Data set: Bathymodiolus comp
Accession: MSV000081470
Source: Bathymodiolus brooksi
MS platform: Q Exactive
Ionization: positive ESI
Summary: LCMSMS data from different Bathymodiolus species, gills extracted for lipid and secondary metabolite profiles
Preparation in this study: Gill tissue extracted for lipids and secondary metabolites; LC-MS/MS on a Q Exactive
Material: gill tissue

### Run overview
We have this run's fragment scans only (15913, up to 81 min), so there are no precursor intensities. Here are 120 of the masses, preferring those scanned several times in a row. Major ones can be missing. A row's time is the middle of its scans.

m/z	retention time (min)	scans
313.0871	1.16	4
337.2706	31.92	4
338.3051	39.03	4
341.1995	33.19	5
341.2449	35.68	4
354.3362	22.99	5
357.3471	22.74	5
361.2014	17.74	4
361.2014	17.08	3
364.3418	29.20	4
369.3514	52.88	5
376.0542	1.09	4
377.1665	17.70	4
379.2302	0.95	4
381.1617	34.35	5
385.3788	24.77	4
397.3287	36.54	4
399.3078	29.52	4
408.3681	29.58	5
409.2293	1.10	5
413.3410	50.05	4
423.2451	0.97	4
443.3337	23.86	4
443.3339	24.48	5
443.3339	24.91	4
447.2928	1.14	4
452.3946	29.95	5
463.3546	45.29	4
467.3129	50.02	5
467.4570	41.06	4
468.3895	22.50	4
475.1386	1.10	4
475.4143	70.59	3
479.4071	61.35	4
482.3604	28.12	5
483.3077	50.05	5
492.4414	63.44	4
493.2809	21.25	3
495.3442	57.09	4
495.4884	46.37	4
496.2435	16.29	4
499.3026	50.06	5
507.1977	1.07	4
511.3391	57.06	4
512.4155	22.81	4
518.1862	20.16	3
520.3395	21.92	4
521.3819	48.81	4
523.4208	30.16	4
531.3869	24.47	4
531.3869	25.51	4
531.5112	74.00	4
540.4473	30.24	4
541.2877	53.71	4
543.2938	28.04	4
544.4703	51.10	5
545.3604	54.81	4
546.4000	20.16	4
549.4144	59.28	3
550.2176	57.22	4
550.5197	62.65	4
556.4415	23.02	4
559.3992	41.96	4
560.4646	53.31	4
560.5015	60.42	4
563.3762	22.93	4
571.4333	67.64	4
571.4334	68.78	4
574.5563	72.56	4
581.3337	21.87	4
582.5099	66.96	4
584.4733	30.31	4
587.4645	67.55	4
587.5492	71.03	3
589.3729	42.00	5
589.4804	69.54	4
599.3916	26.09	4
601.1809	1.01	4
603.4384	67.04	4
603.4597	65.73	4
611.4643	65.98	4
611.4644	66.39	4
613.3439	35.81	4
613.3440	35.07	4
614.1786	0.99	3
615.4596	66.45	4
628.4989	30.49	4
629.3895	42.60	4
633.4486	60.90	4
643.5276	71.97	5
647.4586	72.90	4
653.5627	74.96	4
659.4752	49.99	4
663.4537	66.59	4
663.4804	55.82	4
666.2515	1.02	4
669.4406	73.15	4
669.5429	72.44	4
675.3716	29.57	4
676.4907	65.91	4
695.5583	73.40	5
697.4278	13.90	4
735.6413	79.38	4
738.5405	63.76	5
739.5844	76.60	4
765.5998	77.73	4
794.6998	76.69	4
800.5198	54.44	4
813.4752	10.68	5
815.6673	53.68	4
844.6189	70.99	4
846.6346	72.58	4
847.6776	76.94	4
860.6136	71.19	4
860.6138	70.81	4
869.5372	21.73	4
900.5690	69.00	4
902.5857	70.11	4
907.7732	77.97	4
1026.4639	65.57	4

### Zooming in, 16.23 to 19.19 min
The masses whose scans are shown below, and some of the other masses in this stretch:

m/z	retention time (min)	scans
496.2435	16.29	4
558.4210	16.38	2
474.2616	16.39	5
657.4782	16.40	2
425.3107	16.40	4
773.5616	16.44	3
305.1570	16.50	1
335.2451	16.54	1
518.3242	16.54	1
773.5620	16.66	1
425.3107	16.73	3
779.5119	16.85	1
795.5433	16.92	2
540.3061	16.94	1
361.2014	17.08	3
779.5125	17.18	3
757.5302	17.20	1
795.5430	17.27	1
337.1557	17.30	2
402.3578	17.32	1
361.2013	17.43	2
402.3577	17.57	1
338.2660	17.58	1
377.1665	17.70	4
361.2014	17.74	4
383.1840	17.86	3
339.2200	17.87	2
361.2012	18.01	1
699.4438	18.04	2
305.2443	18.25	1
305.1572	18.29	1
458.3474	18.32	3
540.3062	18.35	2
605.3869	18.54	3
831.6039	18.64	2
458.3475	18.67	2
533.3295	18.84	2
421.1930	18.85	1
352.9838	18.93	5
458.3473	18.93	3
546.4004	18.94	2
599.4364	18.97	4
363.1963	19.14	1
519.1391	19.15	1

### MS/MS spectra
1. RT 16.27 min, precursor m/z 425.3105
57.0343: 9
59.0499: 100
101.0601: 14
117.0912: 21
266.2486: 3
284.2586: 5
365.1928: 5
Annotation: C21H44O8, seen as [M+H]+. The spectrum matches PPG (7), CC(O)COC(C)COC(C)COC(C)COC(C)COC(C)COC(C)CO (MSI level 2). Compound class: Organooxygen compounds.
Peaks:
57.0343 C3H5O+
59.0499 C3H7O+
117.0912 C6H13O2+

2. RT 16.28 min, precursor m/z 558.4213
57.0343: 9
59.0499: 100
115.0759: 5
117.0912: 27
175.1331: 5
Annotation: PPG (9), CC(O)COC(C)COC(C)COC(C)COC(C)COC(C)COC(C)COC(C)COC(C)CO or a close isomer (C27H56O10, [M+NH4]+). Confidence 0.93. Class: Organooxygen compounds.
Chance of each structure for C27H56O10 [M+NH4]+:
PPG (9), CC(O)COC(C)COC(C)COC(C)COC(C)COC(C)COC(C)COC(C)COC(C)CO 0.49
none of these 0.51
Peaks:
57.0343 C3H5O+
59.0499 C3H7O+
115.0759 C6H11O2+
117.0912 C6H13O2+
175.1331 C9H19O3+

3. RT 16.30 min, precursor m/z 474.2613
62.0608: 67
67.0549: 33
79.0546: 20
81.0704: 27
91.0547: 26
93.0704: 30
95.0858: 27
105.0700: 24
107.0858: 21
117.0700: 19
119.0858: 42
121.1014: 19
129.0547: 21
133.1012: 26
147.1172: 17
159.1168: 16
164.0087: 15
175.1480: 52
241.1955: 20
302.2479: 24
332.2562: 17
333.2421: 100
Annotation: lysophosphatidylethanolamine; LPE 18:4; C23H40NO7P; [M+H]+.
Peaks:
62.0608 C2H8NO+
67.0549 C5H7+
79.0546 C6H7+
81.0704 C6H9+
91.0547 C7H7+
93.0704 C7H9+
95.0858 C7H11+
105.0700 C8H9+
107.0858 C8H11+
117.0700 C9H9+
119.0858 C9H11+
121.1014 C9H13+
129.0547 C6H9O3+
133.1012 C10H13+
147.1172 C11H15+
159.1168 C12H15+
175.1480 C13H19+
241.1955 C18H25+
302.2479 C20H32NO+

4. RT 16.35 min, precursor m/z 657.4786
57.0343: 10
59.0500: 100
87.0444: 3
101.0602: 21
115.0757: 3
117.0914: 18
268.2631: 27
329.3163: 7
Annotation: [M+H]+ of C33H68O12: PPG (11), CC(O)COC(C)COC(C)COC(C)COC(C)COC(C)COC(C)COC(C)COC(C)COC(C)COC(C)CO. Confidence 0.92. Class: Organooxygen compounds.
Chance of each structure for C33H68O12 [M+H]+:
PPG (11), CC(O)COC(C)COC(C)COC(C)COC(C)COC(C)COC(C)COC(C)COC(C)COC(C)COC(C)CO 0.92
none of these 0.08
Peaks:
57.0343 C3H5O+
59.0500 C3H7O+
101.0602 C5H9O2+
117.0914 C6H13O2+

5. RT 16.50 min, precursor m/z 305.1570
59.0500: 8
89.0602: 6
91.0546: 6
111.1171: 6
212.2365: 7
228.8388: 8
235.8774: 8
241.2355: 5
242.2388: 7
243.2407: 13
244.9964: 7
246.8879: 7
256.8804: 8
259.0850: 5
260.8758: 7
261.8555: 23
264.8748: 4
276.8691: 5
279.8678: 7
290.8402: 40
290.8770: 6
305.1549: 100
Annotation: By mass alone: 111.1171 C8H15+, 91.0546 C7H7+, 89.0602 C4H9O2+. Often a marker: 91.0546 (benzyl or tropylium), 89.0602 (polyethylene glycol unit); isomers are possible.

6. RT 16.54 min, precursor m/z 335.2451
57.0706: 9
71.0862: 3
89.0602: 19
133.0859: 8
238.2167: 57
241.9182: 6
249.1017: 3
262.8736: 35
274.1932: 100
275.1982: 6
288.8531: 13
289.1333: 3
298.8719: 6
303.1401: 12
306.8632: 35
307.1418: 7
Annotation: By mass alone: 133.0859 C6H13O3+, 89.0602 C4H9O2+. Often a marker: 89.0602 (polyethylene glycol unit); isomers are possible.

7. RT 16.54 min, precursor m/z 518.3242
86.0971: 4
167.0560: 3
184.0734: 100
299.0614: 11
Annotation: Probably LPC 18:3, C26H48NO7P, as [M+H]+. Confidence 0.84.
Peaks:
86.0971 C5H12N+
184.0734 C5H15NO4P+

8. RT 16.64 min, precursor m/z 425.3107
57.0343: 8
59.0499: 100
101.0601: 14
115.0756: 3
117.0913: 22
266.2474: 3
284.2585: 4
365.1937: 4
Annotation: [M+H]+ of C21H44O8, probably PPG (7), CC(O)COC(C)COC(C)COC(C)COC(C)COC(C)COC(C)CO. Confidence 0.72. Class: Organooxygen compounds.
Chance of each structure for C21H44O8 [M+H]+:
PPG (7), CC(O)COC(C)COC(C)COC(C)COC(C)COC(C)COC(C)CO 0.72
none of these 0.28
Peaks:
57.0343 C3H5O+
59.0499 C3H7O+
101.0601 C5H9O2+
117.0913 C6H13O2+

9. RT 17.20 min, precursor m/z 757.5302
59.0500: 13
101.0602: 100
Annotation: Tentative formulas, best first: C38H77O14+ 0.90. If right, neutral C38H76O14, [M+H]+. Under C38H77O14+: assigned product ions: 101.0602 C5H9O2+, 59.0500 C3H7O+.

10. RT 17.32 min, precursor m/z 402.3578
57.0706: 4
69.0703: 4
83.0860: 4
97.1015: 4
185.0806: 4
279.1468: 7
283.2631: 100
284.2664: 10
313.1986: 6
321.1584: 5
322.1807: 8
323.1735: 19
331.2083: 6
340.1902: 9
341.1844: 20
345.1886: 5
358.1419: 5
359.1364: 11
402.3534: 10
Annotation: Best ion formula, uncertain: C23H48NO4+. Confidence 0.81.
Peaks:
283.2631 C18H35O2+

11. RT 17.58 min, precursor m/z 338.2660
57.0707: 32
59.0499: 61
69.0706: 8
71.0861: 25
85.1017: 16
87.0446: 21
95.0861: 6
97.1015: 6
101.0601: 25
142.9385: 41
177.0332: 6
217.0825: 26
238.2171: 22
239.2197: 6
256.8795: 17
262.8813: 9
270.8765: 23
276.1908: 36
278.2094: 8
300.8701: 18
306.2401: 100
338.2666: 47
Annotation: Losses from the precursor: CH4O to 306.2401. By mass alone: 101.0601 C5H9O2+, 97.1015 C7H13+, 95.0861 C7H11+, 87.0446 C4H7O2+, 85.1017 C6H13+, 71.0861 C5H11+.

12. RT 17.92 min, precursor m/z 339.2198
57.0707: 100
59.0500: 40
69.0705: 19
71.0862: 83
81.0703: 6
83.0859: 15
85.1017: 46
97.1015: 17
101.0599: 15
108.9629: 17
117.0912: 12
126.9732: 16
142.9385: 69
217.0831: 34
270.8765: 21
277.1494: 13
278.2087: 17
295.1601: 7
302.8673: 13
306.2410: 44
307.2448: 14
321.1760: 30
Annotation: By mass alone: 117.0912 C6H13O2+, 101.0599 C5H9O2+, 97.1015 C7H13+, 85.1017 C6H13+, 83.0859 C6H11+, 81.0703 C6H9+, 71.0862 C5H11+, 69.0705 C5H9+.

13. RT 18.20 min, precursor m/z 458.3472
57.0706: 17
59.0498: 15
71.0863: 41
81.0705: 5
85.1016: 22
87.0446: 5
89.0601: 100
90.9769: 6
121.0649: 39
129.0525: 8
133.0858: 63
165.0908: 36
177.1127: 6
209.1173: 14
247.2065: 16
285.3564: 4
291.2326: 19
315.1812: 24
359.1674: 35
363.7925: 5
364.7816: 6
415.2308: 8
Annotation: Tentatively CCCCCCCCCc1ccc(OCCOCCOCCOCCOCCO)cc1 or a related isomer (C25H44O6, [M+NH4]+). Confidence 0.51. Class: Benzene and substituted derivatives.
Chance of each structure for C25H44O6 [M+NH4]+:
CCCCCCCCCc1ccc(OCCOCCOCCOCCOCCO)cc1 0.17
CCCCCCC(C)(C)c1ccc(OCCOCCOCCOCCOCCO)cc1 0.13
none of these 0.70
Peaks:
57.0706 C4H9+
59.0498 C3H7O+
71.0863 C5H11+
81.0705 C6H9+
85.1016 C6H13+
87.0446 C4H7O2+
121.0649 C8H9O+
165.0908 C10H13O2+
209.1173 C12H17O3+
247.2065 C17H27O+
315.1812 C16H27O6+

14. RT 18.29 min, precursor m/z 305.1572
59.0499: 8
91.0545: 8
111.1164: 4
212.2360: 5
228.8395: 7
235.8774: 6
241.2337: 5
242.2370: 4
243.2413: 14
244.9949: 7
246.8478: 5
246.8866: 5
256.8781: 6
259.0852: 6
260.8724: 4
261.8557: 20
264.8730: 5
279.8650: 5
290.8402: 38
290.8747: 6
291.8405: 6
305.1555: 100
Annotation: By mass alone: 91.0545 C7H7+. Often a marker: 91.0545 (benzyl or tropylium); isomers are possible.

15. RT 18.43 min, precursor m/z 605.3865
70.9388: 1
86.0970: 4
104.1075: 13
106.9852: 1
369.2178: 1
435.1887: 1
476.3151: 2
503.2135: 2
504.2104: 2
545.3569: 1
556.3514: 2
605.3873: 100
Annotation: By mass alone: 104.1075 C5H14NO+, 86.0970 C5H12N+. Often a marker: 104.1075 (choline), 86.0970 (leucine or isoleucine immonium); isomers are possible.

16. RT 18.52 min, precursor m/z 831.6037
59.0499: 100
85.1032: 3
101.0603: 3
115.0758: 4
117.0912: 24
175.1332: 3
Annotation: [M+H]+ of C42H86O15, probably CC(O)COC(C)COC(C)COC(C)COC(C)COC(C)COC(C)COC(C)COC(C)COC(C)COC(C)COC(C)COC(C)COC(C)CO. Confidence 0.78. Class: Organooxygen compounds.
Chance of each structure for C42H86O15 [M+H]+:
CC(O)COC(C)COC(C)COC(C)COC(C)COC(C)COC(C)COC(C)COC(C)COC(C)COC(C)COC(C)COC(C)COC(C)CO 0.78
none of these 0.22
Peaks:
59.0499 C3H7O+
117.0912 C6H13O2+

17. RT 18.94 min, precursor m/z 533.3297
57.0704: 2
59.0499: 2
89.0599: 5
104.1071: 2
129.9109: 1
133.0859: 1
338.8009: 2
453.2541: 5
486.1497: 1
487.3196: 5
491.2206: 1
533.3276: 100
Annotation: By mass alone: 133.0859 C6H13O3+, 104.1071 C5H14NO+, 89.0599 C4H9O2+, 57.0704 C4H9+. Often a marker: 133.0859 (polyethylene glycol unit), 104.1071 (choline), 89.0599 (polyethylene glycol unit); isomers are possible.

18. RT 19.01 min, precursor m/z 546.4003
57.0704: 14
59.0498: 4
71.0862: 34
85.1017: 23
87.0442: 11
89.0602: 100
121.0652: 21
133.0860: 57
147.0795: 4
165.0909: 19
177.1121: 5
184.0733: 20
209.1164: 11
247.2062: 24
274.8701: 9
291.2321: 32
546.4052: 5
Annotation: Ion C29H56NO8+, likely [M+NH4]+ of C29H52O8; structure open. Confidence 0.98. Class: Phenol ethers.
Chance of each structure for C29H52O8 [M+NH4]+:
CCCCCCCCCc1ccc(OCCOCCOCCOCCOCCOCCOCCO)cc1 0.49
CCCCCCC(C)(C)c1ccc(OCCOCCOCCOCCOCCOCCOCCO)cc1 0.06
CCC(C)CCC(CC)c1ccc(OCCOCCOCCOCCOCCOCCOCCO)cc1 0.05
CC(C)CCCCCCc1ccc(OCCOCCOCCOCCOCCOCCOCCO)cc1 0.03
none of these 0.37
Peaks:
57.0704 C4H9+
59.0498 C3H7O+
71.0862 C5H11+
85.1017 C6H13+
87.0442 C4H7O2+
121.0652 C8H9O+
165.0909 C10H13O2+
247.2062 C17H27O+
291.2321 C19H31O2+
546.4052 precursor

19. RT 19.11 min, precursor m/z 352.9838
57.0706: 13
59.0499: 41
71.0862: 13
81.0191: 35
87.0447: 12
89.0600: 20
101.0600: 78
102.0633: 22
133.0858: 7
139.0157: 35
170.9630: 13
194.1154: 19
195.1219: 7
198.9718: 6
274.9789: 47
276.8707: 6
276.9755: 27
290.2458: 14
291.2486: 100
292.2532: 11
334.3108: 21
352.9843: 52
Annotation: By mass alone: 101.0600 C5H9O2+, 89.0600 C4H9O2+, 87.0447 C4H7O2+, 71.0862 C5H11+. Often a marker: 89.0600 (polyethylene glycol unit); isomers are possible.

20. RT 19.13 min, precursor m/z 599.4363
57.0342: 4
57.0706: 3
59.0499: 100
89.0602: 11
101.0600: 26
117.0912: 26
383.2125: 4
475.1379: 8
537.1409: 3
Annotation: Tentatively CC(O)COC(C)COC(C)COC(C)COC(C)COCC(C)OCC(C)OCC(C)OCC(C)OCC(C)O or a related isomer (C30H62O11, [M+H]+). Confidence 0.52. Class: Organooxygen compounds.
Peaks:
57.0342 C3H5O+
59.0499 C3H7O+
89.0602 C4H9O2+
101.0600 C5H9O2+
117.0912 C6H13O2+

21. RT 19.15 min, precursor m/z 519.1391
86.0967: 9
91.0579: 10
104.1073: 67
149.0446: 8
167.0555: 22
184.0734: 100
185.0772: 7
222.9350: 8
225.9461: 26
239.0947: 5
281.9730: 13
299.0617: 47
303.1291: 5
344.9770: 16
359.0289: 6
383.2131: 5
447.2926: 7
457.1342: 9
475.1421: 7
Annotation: Likely siloxane background ion. Confidence 0.95.

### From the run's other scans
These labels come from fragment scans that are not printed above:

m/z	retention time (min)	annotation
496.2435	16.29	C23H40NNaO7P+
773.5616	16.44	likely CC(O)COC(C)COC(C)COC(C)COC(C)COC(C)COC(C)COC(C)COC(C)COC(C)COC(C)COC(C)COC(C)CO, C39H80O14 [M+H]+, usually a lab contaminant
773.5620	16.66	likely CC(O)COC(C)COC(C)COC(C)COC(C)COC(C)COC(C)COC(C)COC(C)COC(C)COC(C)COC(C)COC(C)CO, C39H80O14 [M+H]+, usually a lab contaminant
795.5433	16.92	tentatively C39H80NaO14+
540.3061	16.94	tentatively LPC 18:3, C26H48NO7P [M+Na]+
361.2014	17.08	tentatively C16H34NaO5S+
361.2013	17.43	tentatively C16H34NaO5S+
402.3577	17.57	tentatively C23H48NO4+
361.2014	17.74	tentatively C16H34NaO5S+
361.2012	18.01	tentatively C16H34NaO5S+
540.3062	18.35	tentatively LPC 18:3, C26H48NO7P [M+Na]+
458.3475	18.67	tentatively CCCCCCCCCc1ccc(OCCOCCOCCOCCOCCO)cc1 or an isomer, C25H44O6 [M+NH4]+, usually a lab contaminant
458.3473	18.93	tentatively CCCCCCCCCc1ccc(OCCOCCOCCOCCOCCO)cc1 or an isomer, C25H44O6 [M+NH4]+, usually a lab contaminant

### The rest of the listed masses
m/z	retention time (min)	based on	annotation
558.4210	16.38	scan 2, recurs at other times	PPG (9) or an isomer, C27H56O10 [M+NH4]+, usually a lab contaminant (perhaps background, or a peak's tail)
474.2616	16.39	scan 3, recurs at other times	LPE 18:4, C23H40NO7P [M+H]+ (perhaps background, or a peak's tail)
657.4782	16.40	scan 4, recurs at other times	PPG (11), C33H68O12 [M+H]+, usually a lab contaminant (perhaps background, or a peak's tail)
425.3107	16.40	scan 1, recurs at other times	putatively PPG (7), C21H44O8 [M+H]+, usually a lab contaminant (perhaps background, or a peak's tail)
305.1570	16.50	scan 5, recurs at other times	unknown (perhaps background, or a peak's tail)
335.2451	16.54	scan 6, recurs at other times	unknown (perhaps background, or a peak's tail)
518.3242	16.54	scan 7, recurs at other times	likely LPC 18:3, C26H48NO7P [M+H]+ (perhaps background, or a peak's tail)
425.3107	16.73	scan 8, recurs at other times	likely PPG (7), C21H44O8 [M+H]+, usually a lab contaminant (perhaps background, or a peak's tail)
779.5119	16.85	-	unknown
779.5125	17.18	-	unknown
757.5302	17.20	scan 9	unknown
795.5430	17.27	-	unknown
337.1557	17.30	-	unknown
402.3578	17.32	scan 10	tentatively C23H48NO4+
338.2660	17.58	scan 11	unknown
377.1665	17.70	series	probably an ethoxylated polymer, in a series 44.026 Da apart in neutral mass
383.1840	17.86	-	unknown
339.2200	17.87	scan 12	unknown
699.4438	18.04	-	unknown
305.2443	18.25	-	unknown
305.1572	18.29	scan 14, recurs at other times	unknown (perhaps background, or a peak's tail)
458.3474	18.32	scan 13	tentatively CCCCCCCCCc1ccc(OCCOCCOCCOCCOCCO)cc1 or an isomer, C25H44O6 [M+NH4]+, usually a lab contaminant
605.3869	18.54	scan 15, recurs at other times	unknown (perhaps background, or a peak's tail)
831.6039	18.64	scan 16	likely CC(O)COC(C)COC(C)COC(C)COC(C)COC(C)COC(C)COC(C)COC(C)COC(C)COC(C)COC(C)COC(C)COC(C)CO, C42H86O15 [M+H]+, usually a lab contaminant
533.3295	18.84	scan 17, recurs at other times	unknown (perhaps background, or a peak's tail)
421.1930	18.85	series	probably an ethoxylated polymer, in a series 44.026 Da apart in neutral mass
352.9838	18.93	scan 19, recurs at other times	unknown (perhaps background, or a peak's tail)
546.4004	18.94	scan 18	probably C29H52O8 [M+NH4]+
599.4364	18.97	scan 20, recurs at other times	tentatively CC(O)COC(C)COC(C)COC(C)COC(C)COCC(C)OCC(C)OCC(C)OCC(C)OCC(C)O or an isomer, C30H62O11 [M+H]+, usually a lab contaminant (perhaps background, or a peak's tail)
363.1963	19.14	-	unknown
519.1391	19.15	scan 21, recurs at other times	probably a siloxane background ion (perhaps background, or a peak's tail)